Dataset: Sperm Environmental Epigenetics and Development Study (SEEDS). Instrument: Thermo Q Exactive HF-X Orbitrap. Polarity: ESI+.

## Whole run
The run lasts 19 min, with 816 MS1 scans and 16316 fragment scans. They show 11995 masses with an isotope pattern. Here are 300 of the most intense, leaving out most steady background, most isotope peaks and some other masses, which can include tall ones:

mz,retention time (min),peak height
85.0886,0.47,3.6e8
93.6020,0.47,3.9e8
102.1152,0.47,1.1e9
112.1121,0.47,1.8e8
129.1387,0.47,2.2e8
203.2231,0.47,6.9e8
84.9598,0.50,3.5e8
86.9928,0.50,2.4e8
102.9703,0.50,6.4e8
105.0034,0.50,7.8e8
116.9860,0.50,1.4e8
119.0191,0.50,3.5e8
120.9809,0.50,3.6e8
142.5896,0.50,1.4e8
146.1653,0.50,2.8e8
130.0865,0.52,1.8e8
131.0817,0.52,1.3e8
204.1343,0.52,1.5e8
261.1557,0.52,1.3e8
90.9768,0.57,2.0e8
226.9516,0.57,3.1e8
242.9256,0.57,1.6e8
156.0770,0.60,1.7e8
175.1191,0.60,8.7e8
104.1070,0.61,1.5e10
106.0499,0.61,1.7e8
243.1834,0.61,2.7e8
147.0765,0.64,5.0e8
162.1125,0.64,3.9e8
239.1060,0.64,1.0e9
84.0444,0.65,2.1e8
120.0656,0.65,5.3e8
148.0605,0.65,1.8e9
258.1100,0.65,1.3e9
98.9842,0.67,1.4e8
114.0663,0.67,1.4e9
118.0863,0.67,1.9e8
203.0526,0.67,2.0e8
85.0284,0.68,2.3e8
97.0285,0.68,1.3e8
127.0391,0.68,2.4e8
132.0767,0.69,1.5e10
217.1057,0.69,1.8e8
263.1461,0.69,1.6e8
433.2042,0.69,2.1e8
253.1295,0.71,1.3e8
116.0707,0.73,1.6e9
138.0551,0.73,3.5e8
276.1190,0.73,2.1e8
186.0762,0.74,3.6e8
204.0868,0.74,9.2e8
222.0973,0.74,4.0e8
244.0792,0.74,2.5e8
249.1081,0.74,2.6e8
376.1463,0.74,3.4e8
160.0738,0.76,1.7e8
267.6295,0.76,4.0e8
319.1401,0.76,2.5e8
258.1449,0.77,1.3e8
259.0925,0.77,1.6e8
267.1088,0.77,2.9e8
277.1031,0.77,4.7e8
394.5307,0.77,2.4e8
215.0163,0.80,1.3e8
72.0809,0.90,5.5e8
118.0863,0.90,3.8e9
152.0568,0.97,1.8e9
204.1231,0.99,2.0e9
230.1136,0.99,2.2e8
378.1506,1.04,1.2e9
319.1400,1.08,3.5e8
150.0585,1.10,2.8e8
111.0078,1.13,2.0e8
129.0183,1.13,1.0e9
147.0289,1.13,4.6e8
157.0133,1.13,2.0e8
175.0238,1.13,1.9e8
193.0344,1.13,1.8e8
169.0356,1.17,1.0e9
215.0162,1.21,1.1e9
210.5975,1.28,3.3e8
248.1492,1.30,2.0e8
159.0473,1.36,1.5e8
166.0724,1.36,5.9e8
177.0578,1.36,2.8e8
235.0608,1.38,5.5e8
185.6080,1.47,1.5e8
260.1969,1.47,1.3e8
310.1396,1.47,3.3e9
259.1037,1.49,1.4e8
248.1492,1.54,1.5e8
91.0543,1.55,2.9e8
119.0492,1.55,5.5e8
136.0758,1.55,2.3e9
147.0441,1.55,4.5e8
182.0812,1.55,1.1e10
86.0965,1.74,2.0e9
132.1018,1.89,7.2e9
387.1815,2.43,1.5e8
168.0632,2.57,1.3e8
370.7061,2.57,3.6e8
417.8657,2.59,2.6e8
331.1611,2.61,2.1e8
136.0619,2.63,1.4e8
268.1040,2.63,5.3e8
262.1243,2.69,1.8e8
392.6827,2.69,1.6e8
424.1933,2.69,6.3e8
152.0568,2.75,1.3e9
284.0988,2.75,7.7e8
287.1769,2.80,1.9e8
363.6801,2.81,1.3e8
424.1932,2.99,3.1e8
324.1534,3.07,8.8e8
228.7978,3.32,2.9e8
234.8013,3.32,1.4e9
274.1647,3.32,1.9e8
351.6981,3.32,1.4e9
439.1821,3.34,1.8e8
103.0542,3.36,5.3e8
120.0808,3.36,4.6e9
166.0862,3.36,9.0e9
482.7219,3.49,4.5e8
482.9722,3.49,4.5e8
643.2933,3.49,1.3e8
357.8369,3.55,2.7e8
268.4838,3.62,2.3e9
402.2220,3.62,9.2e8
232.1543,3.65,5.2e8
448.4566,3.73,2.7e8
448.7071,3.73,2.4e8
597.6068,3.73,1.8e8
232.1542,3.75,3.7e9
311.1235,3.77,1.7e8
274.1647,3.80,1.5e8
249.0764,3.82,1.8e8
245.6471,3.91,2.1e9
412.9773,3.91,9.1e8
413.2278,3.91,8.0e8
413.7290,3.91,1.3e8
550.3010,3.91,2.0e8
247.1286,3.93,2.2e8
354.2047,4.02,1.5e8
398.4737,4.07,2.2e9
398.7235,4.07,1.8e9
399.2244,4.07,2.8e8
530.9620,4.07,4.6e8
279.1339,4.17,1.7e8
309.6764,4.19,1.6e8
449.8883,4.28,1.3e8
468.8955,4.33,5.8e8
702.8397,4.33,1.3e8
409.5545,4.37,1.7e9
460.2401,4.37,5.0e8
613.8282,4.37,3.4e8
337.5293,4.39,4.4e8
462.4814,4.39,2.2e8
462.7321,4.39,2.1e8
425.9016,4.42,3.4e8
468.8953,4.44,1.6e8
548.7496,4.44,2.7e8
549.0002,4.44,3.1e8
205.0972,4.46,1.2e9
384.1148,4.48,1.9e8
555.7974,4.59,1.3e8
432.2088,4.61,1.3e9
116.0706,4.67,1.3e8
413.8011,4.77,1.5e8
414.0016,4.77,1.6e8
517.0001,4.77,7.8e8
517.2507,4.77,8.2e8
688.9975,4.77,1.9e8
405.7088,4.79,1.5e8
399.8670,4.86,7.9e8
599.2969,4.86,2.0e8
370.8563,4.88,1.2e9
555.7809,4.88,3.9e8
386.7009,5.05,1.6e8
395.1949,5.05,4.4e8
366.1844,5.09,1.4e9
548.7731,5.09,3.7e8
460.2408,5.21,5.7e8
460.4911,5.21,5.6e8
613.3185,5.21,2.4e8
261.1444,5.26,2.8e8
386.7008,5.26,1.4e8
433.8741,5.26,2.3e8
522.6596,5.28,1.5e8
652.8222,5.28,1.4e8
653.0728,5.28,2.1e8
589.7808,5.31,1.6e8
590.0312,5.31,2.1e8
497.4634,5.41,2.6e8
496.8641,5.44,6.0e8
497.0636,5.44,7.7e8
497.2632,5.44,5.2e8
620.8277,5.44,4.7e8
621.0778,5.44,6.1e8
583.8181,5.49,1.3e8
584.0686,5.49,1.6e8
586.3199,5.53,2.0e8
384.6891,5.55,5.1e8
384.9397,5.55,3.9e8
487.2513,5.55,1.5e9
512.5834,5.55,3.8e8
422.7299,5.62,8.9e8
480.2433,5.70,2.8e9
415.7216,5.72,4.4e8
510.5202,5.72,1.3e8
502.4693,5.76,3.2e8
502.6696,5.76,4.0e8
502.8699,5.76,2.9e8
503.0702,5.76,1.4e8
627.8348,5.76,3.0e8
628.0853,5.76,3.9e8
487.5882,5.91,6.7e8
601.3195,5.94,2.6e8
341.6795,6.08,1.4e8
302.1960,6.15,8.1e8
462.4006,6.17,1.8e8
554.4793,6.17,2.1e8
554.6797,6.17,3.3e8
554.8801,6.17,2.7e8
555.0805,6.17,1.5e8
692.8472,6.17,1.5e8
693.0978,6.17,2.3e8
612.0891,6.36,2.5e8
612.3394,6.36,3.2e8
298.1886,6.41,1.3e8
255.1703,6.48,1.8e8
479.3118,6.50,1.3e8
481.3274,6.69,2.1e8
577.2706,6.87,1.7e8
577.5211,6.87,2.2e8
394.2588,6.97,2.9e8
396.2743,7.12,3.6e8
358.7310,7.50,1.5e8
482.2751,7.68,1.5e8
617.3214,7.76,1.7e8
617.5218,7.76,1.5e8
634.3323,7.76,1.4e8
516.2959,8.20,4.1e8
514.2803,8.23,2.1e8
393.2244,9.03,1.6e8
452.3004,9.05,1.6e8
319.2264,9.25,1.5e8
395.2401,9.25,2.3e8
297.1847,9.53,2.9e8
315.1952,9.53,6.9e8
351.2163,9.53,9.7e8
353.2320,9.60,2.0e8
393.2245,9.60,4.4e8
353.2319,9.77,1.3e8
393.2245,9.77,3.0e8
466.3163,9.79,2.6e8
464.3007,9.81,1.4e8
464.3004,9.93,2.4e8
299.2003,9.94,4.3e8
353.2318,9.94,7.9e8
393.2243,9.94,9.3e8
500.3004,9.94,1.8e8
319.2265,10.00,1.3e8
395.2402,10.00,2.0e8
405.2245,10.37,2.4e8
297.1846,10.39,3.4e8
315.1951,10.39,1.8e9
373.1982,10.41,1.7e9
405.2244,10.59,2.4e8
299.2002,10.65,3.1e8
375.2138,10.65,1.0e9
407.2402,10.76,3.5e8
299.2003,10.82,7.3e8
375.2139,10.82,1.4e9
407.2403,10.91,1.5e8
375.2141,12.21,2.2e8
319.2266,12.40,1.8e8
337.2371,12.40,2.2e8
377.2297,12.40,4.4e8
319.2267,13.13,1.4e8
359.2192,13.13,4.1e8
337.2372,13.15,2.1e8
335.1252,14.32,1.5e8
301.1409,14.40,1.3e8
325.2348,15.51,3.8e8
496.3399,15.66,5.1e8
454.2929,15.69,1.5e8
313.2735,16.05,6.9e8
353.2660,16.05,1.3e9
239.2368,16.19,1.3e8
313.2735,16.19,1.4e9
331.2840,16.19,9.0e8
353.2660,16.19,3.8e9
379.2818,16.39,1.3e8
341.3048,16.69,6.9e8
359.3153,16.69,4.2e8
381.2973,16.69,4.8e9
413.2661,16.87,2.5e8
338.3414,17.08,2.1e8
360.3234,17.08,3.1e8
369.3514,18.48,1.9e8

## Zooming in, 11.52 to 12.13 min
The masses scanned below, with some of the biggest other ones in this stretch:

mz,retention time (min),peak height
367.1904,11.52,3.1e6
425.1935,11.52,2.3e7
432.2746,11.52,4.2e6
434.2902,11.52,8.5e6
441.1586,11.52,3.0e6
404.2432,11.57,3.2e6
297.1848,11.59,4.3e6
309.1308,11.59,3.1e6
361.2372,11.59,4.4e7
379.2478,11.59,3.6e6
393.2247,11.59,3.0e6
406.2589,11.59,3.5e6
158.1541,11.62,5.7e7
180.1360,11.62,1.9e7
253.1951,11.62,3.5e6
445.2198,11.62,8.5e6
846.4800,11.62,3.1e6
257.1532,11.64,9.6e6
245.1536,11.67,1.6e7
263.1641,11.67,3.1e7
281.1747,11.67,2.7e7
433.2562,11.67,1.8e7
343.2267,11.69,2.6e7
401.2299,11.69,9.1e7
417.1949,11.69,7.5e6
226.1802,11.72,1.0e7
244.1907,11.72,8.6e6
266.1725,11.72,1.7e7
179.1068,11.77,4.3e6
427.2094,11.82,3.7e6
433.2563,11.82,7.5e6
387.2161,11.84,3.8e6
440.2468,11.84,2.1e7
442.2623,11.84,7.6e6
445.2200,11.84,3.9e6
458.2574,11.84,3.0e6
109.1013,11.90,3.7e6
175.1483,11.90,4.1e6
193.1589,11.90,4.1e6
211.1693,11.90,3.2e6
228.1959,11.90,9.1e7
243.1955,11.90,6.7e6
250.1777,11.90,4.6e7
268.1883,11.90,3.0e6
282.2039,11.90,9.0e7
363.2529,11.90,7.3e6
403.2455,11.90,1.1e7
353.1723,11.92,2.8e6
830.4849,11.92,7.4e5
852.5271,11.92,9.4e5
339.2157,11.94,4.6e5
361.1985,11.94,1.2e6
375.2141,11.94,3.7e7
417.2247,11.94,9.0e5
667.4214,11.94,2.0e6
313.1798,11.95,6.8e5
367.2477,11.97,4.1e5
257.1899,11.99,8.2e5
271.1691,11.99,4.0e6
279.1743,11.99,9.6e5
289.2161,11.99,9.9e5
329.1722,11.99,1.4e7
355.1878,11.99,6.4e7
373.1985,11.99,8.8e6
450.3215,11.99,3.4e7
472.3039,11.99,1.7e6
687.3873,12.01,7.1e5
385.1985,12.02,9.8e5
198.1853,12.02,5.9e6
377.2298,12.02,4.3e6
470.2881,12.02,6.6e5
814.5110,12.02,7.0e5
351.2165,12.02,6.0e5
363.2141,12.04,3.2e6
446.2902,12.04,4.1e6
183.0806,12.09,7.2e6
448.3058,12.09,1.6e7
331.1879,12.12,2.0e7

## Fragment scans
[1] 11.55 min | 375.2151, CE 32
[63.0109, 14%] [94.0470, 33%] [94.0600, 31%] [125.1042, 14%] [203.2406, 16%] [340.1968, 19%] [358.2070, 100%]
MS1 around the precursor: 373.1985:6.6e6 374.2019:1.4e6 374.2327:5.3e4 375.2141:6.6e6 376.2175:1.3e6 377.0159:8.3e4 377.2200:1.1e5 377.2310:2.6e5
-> Tentative composition C20H32NaO5+. This scan alone may not settle the call. Much of the strong signal is not assigned to this ion.

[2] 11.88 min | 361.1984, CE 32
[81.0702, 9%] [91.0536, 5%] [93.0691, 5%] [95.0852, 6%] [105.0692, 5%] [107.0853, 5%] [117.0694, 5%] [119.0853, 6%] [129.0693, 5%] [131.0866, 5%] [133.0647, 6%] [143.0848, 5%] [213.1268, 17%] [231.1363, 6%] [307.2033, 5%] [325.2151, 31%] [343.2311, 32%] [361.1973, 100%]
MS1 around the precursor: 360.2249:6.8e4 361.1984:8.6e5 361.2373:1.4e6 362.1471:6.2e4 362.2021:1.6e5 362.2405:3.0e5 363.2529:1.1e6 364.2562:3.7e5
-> Likely formula C19H30O5 ([M+Na]+, ion C19H30NaO5+). The spectrum may be mixed.
Peak formulas, by exact mass:
  m/z 361.1973 precursor
  m/z 231.1363 C13H20NaO2+
  m/z 143.0848 C11H11+
  m/z 133.0647 C9H9O+
  m/z 131.0866 C10H11+
  m/z 129.0693 C10H9+
  m/z 119.0853 C9H11+
  m/z 117.0694 C9H9+
  m/z 107.0853 C8H11+
  m/z 105.0692 C8H9+
  m/z 95.0852 C7H11+
  m/z 93.0691 C7H9+
  m/z 91.0536 C7H7+
  m/z 81.0702 C6H9+

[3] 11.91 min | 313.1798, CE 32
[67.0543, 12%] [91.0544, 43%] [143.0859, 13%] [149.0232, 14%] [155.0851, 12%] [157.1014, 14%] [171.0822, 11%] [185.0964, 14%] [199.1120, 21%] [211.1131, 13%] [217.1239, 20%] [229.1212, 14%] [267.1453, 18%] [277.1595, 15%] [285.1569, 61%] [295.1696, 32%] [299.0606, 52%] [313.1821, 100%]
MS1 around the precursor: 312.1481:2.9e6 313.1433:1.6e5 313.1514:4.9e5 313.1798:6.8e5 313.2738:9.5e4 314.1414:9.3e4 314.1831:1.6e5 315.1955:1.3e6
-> Precursor loses H2O to 295.1696. Small ions: 157.1014 C12H13+, 155.0851 C12H11+, 143.0859 C11H11+, 91.0544 C7H7+, 67.0543 C5H7+. The spectrum may be mixed.

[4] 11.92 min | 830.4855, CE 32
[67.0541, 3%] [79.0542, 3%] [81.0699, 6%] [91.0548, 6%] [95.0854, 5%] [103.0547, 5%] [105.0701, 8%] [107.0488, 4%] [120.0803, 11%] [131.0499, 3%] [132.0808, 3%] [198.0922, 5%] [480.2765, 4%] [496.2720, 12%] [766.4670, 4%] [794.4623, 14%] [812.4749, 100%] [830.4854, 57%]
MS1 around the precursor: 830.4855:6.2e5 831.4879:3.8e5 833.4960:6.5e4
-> Precursor loses H2O to 812.4749. Small ions: 120.0803 C8H10N+, 105.0701 C8H9+, 91.0548 C7H7+, 81.0699 C6H9+.

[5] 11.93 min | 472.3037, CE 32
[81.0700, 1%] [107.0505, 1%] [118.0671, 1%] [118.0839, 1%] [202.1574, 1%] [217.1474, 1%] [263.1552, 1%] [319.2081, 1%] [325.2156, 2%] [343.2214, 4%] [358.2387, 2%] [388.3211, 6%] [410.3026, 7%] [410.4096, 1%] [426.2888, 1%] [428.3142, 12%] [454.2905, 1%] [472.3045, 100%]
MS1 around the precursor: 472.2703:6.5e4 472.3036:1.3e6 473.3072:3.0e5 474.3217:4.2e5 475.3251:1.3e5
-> Likely formula C26H43NO5 ([M+Na]+, ion C26H43NNaO5+).
Peak formulas, by exact mass:
  m/z 472.3045 precursor
  m/z 428.3142 C25H43NNaO3+ loss of CO2
  m/z 410.3026 C25H41NNaO2+ loss of CH2O3
  m/z 388.3211 C25H42NO2+ loss of CHNaO3
  m/z 358.2387 C22H32NO3+
  m/z 202.1574 C12H21NNa+
  m/z 81.0700 C6H9+

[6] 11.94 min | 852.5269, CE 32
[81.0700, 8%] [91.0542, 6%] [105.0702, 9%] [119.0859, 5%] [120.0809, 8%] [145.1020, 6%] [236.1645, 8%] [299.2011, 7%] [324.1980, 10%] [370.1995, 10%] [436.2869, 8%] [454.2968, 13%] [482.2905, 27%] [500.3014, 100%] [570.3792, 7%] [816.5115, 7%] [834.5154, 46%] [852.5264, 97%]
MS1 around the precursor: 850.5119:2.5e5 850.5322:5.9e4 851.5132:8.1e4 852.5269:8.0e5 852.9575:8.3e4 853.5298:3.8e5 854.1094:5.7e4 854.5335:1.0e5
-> Precursor loses H2O to 834.5154. Small ions: 120.0809 C8H10N+, 105.0702 C8H9+, 91.0542 C7H7+, 81.0700 C6H9+.

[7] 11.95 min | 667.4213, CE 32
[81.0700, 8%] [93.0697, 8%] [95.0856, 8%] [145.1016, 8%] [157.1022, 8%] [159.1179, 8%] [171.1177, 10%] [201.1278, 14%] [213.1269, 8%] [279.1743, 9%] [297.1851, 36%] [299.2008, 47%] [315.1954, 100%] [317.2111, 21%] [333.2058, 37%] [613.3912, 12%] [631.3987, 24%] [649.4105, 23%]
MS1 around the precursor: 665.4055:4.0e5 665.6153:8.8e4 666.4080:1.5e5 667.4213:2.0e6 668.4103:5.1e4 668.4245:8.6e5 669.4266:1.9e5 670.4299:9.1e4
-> Precursor loses H2O to 649.4105, 3 H2O to 613.3912. Small ions: 145.1016 C11H13+, 95.0856 C7H11+, 93.0697 C7H9+, 81.0700 C6H9+. Ranked ion formulas (unconfirmed): C32H65N2O8P2+ 0.13.

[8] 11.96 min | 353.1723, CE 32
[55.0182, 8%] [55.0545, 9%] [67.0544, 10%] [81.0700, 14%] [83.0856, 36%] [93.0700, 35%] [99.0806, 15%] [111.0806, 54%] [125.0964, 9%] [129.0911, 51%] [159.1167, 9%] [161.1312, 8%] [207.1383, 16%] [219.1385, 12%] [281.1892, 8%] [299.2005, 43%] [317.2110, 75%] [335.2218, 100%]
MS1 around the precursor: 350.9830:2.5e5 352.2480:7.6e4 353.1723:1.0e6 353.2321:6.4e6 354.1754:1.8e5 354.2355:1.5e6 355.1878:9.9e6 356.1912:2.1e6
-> Tentative composition C20H26NaO4+. This scan alone may not settle the call. The spectrum may be mixed.
Peak formulas, by exact mass:
  m/z 219.1385 C14H19O2+
  m/z 207.1383 C13H19O2+
  m/z 159.1167 C12H15+
  m/z 129.0911 C7H13O2+
  m/z 125.0964 C8H13O+
  m/z 111.0806 C7H11O+
  m/z 99.0806 C6H11O+
  m/z 93.0700 C7H9+
  m/z 83.0856 C6H11+
  m/z 81.0700 C6H9+
  m/z 67.0544 C5H7+
  m/z 55.0545 C4H7+
  m/z 55.0182 C3H3O+

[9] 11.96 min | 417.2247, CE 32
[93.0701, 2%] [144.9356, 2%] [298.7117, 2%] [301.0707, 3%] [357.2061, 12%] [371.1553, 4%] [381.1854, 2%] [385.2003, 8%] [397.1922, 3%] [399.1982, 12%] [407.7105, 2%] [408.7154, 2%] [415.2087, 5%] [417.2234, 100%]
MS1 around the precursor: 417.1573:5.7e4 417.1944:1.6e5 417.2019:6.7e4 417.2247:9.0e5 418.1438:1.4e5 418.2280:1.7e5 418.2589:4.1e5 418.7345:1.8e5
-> Tentative composition C22H34NaO6+.

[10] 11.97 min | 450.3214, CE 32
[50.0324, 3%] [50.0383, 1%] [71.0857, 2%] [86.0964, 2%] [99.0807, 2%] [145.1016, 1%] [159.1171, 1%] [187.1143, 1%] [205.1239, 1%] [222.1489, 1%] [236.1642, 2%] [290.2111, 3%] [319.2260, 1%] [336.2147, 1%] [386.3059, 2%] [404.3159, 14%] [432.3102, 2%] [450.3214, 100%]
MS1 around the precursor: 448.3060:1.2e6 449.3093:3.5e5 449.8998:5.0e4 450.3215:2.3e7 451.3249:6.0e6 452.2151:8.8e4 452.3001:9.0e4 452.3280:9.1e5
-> Appears at about the same time as scan 5, and the two masses fit one molecule, C26H43NO5, as [M+Na]+ there and [M+H]+ here. The ion is then C26H44NO5+.
Peak formulas, by exact mass:
  m/z 450.3214 precursor
  m/z 432.3102 C26H42NO4+ loss of H2O
  m/z 404.3159 C25H42NO3+ loss of CH2O2
  m/z 386.3059 C25H40NO2+ loss of CH2O2 + H2O
  m/z 319.2260 C20H31O3+
  m/z 290.2111 C18H28NO2+
  m/z 236.1642 C14H22NO2+
  m/z 222.1489 C13H20NO2+
  m/z 159.1171 C12H15+
  m/z 145.1016 C11H13+
  m/z 99.0807 C6H11O+
  m/z 86.0964 C5H12N+
  m/z 71.0857 C5H11+

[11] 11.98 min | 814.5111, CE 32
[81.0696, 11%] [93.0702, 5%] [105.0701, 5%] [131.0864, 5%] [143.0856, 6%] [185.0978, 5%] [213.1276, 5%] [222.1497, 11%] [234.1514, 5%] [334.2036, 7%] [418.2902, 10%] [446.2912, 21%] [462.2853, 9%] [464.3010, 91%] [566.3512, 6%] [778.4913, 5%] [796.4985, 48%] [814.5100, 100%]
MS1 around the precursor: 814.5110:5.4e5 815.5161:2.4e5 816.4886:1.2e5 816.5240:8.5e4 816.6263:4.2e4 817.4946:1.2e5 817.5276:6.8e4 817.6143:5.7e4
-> Small ions: 143.0856 C11H11+, 105.0701 C8H9+, 93.0702 C7H9+, 81.0696 C6H9+.

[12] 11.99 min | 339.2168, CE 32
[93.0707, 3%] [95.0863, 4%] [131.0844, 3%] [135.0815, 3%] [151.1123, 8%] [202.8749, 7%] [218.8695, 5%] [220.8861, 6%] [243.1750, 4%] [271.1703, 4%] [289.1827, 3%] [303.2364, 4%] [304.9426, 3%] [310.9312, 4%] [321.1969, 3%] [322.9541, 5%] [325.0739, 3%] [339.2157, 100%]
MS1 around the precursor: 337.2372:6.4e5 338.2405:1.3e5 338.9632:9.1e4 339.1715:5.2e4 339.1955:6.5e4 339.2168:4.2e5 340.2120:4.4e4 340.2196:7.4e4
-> Comes out with scan 2, and together they fit one molecule, C19H30O5, as [M+Na]+ there and [M+H]+ here. That would make the ion C19H31O5+.

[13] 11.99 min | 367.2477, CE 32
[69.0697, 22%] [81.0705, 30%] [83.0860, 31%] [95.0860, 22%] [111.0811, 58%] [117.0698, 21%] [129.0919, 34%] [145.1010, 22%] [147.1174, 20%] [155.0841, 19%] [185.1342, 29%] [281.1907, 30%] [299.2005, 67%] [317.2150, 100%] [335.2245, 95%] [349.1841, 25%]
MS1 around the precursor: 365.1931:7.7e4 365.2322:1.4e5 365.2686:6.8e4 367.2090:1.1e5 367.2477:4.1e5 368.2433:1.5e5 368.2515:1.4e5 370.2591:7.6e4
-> Tentative composition C21H35O5+.
Peak formulas, by exact mass:
  m/z 299.2005 C20H27O2+
  m/z 281.1907 C20H25O+
  m/z 147.1174 C11H15+
  m/z 145.1010 C11H13+
  m/z 129.0919 C7H13O2+
  m/z 117.0698 C9H9+
  m/z 111.0811 C7H11O+
  m/z 95.0860 C7H11+
  m/z 83.0860 C6H11+
  m/z 81.0705 C6H9+
  m/z 69.0697 C5H9+
Candidates for C21H34O5 [M+H]+, with the chance of each:
  COC1CC2(CCC3(O2)C(C)C(=O)C(O)C2C(C)(C)CCCC23C)CO1 (13%)
  COC1CC2(CCC3(O2)C(C)C(O)C(=O)C2C(C)(C)CCCC23C)CO1 (6%)
  COC1CC2(CCC3(O2)C(C)C(=O)CC2C(C)(C)C(O)CCC23C)CO1 (5%)
  not listed (76%)

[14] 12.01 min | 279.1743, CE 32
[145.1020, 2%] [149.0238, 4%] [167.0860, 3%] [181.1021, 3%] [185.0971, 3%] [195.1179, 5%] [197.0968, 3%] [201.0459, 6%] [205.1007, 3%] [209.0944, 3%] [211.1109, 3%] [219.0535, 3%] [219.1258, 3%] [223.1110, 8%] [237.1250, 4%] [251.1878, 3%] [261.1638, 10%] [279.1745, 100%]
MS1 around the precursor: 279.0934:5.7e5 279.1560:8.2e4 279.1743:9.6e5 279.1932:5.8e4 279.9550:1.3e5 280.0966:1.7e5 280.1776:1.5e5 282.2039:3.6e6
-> Tentatively the lipid FA 20:8 (C20H24O2, [M+H-H2O]+).
Peak formulas, by exact mass:
  m/z 279.1745 precursor
  m/z 261.1638 C20H21+ loss of H2O
  m/z 223.1110 C16H15O+ loss of C4H8
  m/z 205.1007 C16H13+ loss of C4H10O
  m/z 197.0968 C14H13O+ loss of C6H10
  m/z 195.1179 C15H15+ loss of C5H8O
  m/z 185.0971 C13H13O+ loss of C7H10
  m/z 181.1021 C14H13+ loss of C6H10O
  m/z 167.0860 C13H11+
  m/z 145.1020 C11H13+

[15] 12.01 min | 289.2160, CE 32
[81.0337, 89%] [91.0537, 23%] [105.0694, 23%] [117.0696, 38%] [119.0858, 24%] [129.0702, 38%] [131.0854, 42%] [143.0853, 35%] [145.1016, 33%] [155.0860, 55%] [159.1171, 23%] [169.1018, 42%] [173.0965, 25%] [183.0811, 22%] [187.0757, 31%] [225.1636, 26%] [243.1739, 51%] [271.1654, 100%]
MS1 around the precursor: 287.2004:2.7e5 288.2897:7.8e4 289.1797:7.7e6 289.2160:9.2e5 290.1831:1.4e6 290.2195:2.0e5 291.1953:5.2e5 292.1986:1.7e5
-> Precursor loses C2H6O to 243.1739. Small ions: 159.1171 C12H15+, 145.1016 C11H13+, 143.0853 C11H11+, 131.0854 C10H11+, 129.0702 C10H9+, 119.0858 C9H11+, 117.0696 C9H9+, 105.0694 C8H9+, 91.0537 C7H7+, 81.0337 C5H5O+. The spectrum may be mixed.

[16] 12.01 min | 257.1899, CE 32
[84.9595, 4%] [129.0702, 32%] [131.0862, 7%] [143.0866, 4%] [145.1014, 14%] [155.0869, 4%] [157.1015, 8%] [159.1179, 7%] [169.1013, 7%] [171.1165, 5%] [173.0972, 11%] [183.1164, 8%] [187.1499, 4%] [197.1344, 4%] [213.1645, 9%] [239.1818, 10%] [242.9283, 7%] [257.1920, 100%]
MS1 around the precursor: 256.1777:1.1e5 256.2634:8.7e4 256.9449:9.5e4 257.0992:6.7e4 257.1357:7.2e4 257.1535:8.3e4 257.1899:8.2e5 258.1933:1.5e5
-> Small ions: 171.1165 C13H15+, 169.1013 C13H13+, 157.1015 C12H13+, 145.1014 C11H13+, 131.0862 C10H11+, 129.0702 C10H9+.

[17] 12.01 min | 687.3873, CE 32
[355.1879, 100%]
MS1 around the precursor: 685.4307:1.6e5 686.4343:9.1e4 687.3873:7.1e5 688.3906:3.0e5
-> Ion formula C40H56NaO8+; adduct and structure open.
Peak formulas, by exact mass:
  m/z 355.1879 C20H28NaO4+

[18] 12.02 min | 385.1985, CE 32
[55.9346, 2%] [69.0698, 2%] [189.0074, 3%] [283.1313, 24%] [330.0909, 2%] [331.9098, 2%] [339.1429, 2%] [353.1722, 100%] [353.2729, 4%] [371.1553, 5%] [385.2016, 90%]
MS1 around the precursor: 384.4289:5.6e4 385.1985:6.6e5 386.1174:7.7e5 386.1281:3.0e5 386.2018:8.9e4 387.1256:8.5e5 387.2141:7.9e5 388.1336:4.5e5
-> Precursor loses CH4O to 353.1722. Ranked ion formulas (unconfirmed): C21H30NaO5+ 0.52. Top candidate: [M+Na]+ of C21H30O5. Under C21H30NaO5+: assigned product ions: 353.1722 C20H26NaO4+, 283.1313 C16H20NaO3+.

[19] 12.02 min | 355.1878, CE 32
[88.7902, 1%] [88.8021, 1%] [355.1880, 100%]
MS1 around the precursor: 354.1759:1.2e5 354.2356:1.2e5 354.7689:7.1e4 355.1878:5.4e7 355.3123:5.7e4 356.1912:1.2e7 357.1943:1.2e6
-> Tentative composition C20H28NaO4+. This scan alone may not settle the call.

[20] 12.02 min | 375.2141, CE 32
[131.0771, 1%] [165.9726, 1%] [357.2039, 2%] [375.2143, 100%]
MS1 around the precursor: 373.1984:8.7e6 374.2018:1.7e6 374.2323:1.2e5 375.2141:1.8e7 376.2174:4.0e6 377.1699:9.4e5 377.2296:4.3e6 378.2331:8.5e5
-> Tentatively Prostaglandin E2, CCCCCC(O)C=CC1C(O)CC(=O)C1CC=CCCCC(=O)O or a related isomer (C20H32O5, [M+Na]+). Class: Fatty Acyls.
Peak formulas, by exact mass:
  m/z 375.2143 precursor
  m/z 357.2039 C20H30NaO4+ loss of H2O
Candidates for C20H32O5 [M+Na]+, with the chance of each:
  Prostaglandin E2, CCCCCC(O)C=CC1C(O)CC(=O)C1CC=CCCCC(=O)O (41%)
  PGI2, CCCCCC(O)C=CC1C(O)CC2OC(=CCCCC(=O)O)CC21 (18%)
  PGD2 (LMFA03010004), CCCCCC(O)C=CC1C(=O)CC(O)C1CC=CCCCC(=O)O (7%)
  CCCCCC1C(=O)CC(O)C1C=CC(O)CC=CCCCC(=O)O (4%)
  Prostaglandin H2, CCCCCC(O)C=CC1C2CC(OO2)C1CC=CCCCC(=O)O (3%)
  not listed (27%)

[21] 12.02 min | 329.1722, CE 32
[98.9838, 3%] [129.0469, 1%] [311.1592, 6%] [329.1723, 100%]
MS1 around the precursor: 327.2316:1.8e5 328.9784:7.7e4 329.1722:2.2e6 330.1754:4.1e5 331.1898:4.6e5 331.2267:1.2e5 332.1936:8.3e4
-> Tentative composition C18H26NaO4+. This scan alone may not settle the call.

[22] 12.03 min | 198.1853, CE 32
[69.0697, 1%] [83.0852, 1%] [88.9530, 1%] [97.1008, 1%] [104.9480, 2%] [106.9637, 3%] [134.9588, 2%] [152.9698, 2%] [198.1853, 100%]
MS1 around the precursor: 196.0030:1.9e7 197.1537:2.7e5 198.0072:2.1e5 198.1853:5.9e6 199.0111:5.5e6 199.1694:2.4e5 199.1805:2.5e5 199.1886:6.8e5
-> Tentative composition C12H24NO+.

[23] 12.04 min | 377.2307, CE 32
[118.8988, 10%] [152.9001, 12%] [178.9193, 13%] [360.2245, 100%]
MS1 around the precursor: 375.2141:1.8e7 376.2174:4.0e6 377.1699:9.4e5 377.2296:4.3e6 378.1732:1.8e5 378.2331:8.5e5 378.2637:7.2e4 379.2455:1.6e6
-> Tentative composition C20H34NaO5+. This ion alone may not settle the call.

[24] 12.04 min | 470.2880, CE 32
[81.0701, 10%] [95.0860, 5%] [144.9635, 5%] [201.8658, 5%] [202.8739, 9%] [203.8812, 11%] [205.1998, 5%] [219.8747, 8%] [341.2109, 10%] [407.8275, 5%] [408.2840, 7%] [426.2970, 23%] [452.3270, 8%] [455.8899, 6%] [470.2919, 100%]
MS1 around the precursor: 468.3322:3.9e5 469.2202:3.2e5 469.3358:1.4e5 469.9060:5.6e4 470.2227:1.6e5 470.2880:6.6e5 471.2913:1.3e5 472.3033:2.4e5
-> Small ions: 95.0860 C7H11+, 81.0701 C6H9+.

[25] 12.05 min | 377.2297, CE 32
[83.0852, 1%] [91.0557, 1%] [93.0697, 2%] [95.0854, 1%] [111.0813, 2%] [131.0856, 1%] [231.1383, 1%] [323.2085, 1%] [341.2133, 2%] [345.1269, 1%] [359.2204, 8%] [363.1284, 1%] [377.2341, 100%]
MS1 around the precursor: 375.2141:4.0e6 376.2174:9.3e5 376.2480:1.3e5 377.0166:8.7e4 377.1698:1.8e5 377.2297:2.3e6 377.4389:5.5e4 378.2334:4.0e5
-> Precursor loses H2O to 359.2204. Small ions: 131.0856 C10H11+, 95.0854 C7H11+, 93.0697 C7H9+, 83.0852 C6H11+.

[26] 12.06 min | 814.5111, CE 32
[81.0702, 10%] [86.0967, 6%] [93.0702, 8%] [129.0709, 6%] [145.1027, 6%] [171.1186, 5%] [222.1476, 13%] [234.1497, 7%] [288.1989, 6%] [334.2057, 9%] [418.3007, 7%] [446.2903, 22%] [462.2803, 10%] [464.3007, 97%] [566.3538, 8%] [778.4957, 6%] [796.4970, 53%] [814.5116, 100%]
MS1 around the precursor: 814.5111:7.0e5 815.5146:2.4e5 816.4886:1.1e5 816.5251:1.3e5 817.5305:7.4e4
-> Small ions: 93.0702 C7H9+, 86.0967 C5H12N+, 81.0702 C6H9+.

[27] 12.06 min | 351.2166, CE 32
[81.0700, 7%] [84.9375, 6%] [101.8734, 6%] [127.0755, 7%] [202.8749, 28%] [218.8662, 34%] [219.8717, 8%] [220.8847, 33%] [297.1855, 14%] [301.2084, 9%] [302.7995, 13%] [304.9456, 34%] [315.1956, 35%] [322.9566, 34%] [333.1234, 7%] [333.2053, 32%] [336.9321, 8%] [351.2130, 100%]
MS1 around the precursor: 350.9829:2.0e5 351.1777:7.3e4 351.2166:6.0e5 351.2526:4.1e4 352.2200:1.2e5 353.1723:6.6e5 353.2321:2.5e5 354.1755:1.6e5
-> Precursor loses H2O to 333.2053, 2 H2O to 315.1956, 3 H2O to 297.1855. Small ions: 127.0755 C7H11O2+, 81.0700 C6H9+.

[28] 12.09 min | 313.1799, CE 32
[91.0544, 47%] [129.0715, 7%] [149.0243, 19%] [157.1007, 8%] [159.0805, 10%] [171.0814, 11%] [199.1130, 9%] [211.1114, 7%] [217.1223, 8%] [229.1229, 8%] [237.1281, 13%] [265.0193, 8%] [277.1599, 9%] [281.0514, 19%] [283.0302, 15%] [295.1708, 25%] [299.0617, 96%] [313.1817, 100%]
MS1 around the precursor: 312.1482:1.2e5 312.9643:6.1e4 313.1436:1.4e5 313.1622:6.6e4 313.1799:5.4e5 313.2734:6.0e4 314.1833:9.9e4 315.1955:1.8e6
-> Small ions: 91.0544 C7H7+.

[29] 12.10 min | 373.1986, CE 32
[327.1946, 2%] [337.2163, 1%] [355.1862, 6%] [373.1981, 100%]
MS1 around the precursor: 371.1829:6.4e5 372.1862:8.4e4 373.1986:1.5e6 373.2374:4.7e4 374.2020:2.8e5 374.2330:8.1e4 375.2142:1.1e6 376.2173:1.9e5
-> Ion formula C20H30NaO5+; adduct and structure open. This scan alone may not settle the call.

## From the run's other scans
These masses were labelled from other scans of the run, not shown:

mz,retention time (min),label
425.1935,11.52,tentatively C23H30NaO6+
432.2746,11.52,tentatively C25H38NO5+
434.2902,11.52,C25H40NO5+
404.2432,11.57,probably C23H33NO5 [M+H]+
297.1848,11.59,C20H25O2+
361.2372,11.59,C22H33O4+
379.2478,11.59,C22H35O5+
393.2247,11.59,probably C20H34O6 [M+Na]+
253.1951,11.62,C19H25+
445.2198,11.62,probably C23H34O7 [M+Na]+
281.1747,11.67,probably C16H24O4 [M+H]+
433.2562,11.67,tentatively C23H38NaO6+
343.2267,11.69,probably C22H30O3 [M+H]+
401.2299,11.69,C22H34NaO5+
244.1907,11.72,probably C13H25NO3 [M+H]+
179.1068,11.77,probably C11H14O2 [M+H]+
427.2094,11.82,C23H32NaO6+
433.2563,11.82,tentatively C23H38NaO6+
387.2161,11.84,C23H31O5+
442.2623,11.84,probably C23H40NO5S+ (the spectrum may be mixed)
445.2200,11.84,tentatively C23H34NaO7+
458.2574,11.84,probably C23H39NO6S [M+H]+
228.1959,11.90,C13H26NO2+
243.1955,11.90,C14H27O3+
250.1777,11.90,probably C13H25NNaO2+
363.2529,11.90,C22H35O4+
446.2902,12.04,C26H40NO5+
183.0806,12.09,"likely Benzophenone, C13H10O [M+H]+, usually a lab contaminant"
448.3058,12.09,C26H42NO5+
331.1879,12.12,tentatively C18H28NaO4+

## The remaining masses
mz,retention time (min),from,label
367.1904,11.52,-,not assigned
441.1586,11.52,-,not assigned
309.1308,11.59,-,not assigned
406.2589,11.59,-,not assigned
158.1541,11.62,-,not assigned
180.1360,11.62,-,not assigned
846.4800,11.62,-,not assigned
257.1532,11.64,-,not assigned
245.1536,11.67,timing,probably [M+H-2H2O]+ of the molecule that gives 281.1747 (C16H24O4)
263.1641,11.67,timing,probably [M+H-H2O]+ of the molecule that gives 281.1747 (C16H24O4)
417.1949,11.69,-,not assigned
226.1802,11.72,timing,probably [M+H-H2O]+ of the molecule that gives 244.1907 (C13H25NO3)
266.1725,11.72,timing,probably [M+Na]+ of the molecule that gives 244.1907 (C13H25NO3)
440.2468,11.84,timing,probably [M+H-H2O]+ of the molecule that gives 458.2574 (C23H39NO6S)
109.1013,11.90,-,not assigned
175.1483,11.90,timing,probably [M+H-2H2O]+ of the molecule that gives 228.1959 (C13H22O2)
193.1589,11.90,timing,probably [M+H-H2O]+ of the molecule that gives 228.1959 (C13H22O2)
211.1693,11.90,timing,probably [M+H]+ of the molecule that gives 228.1959 (C13H22O2)
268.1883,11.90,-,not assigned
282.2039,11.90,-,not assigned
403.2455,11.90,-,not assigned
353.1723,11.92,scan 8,tentatively C20H26NaO4+ (the spectrum may be mixed)
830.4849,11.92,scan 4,not assigned
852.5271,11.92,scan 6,not assigned
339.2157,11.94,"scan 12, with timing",probably [M+H]+ of the molecule that gives 361.1985 (C19H30O5)
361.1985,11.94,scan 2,probably C19H30O5 [M+Na]+ (the spectrum may be mixed)
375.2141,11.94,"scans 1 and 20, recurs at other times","tentatively Prostaglandin E2 or an isomer, C20H32O5 [M+Na]+ (perhaps background, or a peak's tail)"
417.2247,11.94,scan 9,tentatively C22H34NaO6+
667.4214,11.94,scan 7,not assigned
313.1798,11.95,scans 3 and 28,not assigned
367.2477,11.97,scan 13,tentatively C21H35O5+
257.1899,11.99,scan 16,not assigned
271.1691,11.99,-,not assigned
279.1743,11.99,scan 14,"tentatively FA 20:8, C20H24O2 [M+H-H2O]+"
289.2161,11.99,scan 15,not assigned
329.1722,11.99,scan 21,tentatively C18H26NaO4+
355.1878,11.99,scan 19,tentatively C20H28NaO4+
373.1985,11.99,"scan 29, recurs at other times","probably C20H30NaO5+ (perhaps background, or a peak's tail)"
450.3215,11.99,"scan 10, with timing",probably [M+H]+ of the molecule that gives 472.3039 (C26H43NO5)
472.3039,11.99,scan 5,probably C26H43NO5 [M+Na]+
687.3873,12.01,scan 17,C40H56NaO8+
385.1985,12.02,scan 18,not assigned
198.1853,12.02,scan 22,tentatively C12H24NO+
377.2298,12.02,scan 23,tentatively C20H34NaO5+
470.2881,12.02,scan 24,not assigned
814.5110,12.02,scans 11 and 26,not assigned
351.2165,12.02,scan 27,not assigned
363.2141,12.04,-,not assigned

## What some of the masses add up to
- At 11.67 min, 3 masses probably come from one molecule, C16H24O4: 281.1747 [M+H]+, 263.1641 [M+H-H2O]+ and 245.1536 [M+H-2H2O]+.
- At 11.72 min, 3 masses probably come from one molecule, C13H25NO3: 244.1907 [M+H]+, 266.1725 [M+Na]+ and 226.1802 [M+H-H2O]+.
- At 11.84 min, 2 masses probably come from one molecule, C23H39NO6S: 458.2574 [M+H]+ and 440.2468 [M+H-H2O]+.
- At 11.90 min, 4 masses probably come from one molecule, C13H22O2: 228.1959 [M+NH4]+, 211.1693 [M+H]+, 193.1589 [M+H-H2O]+ and 175.1483 [M+H-2H2O]+.
- At 11.94 min, 2 masses probably come from one molecule, C19H30O5: 361.1985 [M+Na]+ and 339.2157 [M+H]+.
- At 11.99 min, 2 masses probably come from one molecule, C26H43NO5: 472.3039 [M+Na]+ and 450.3215 [M+H]+.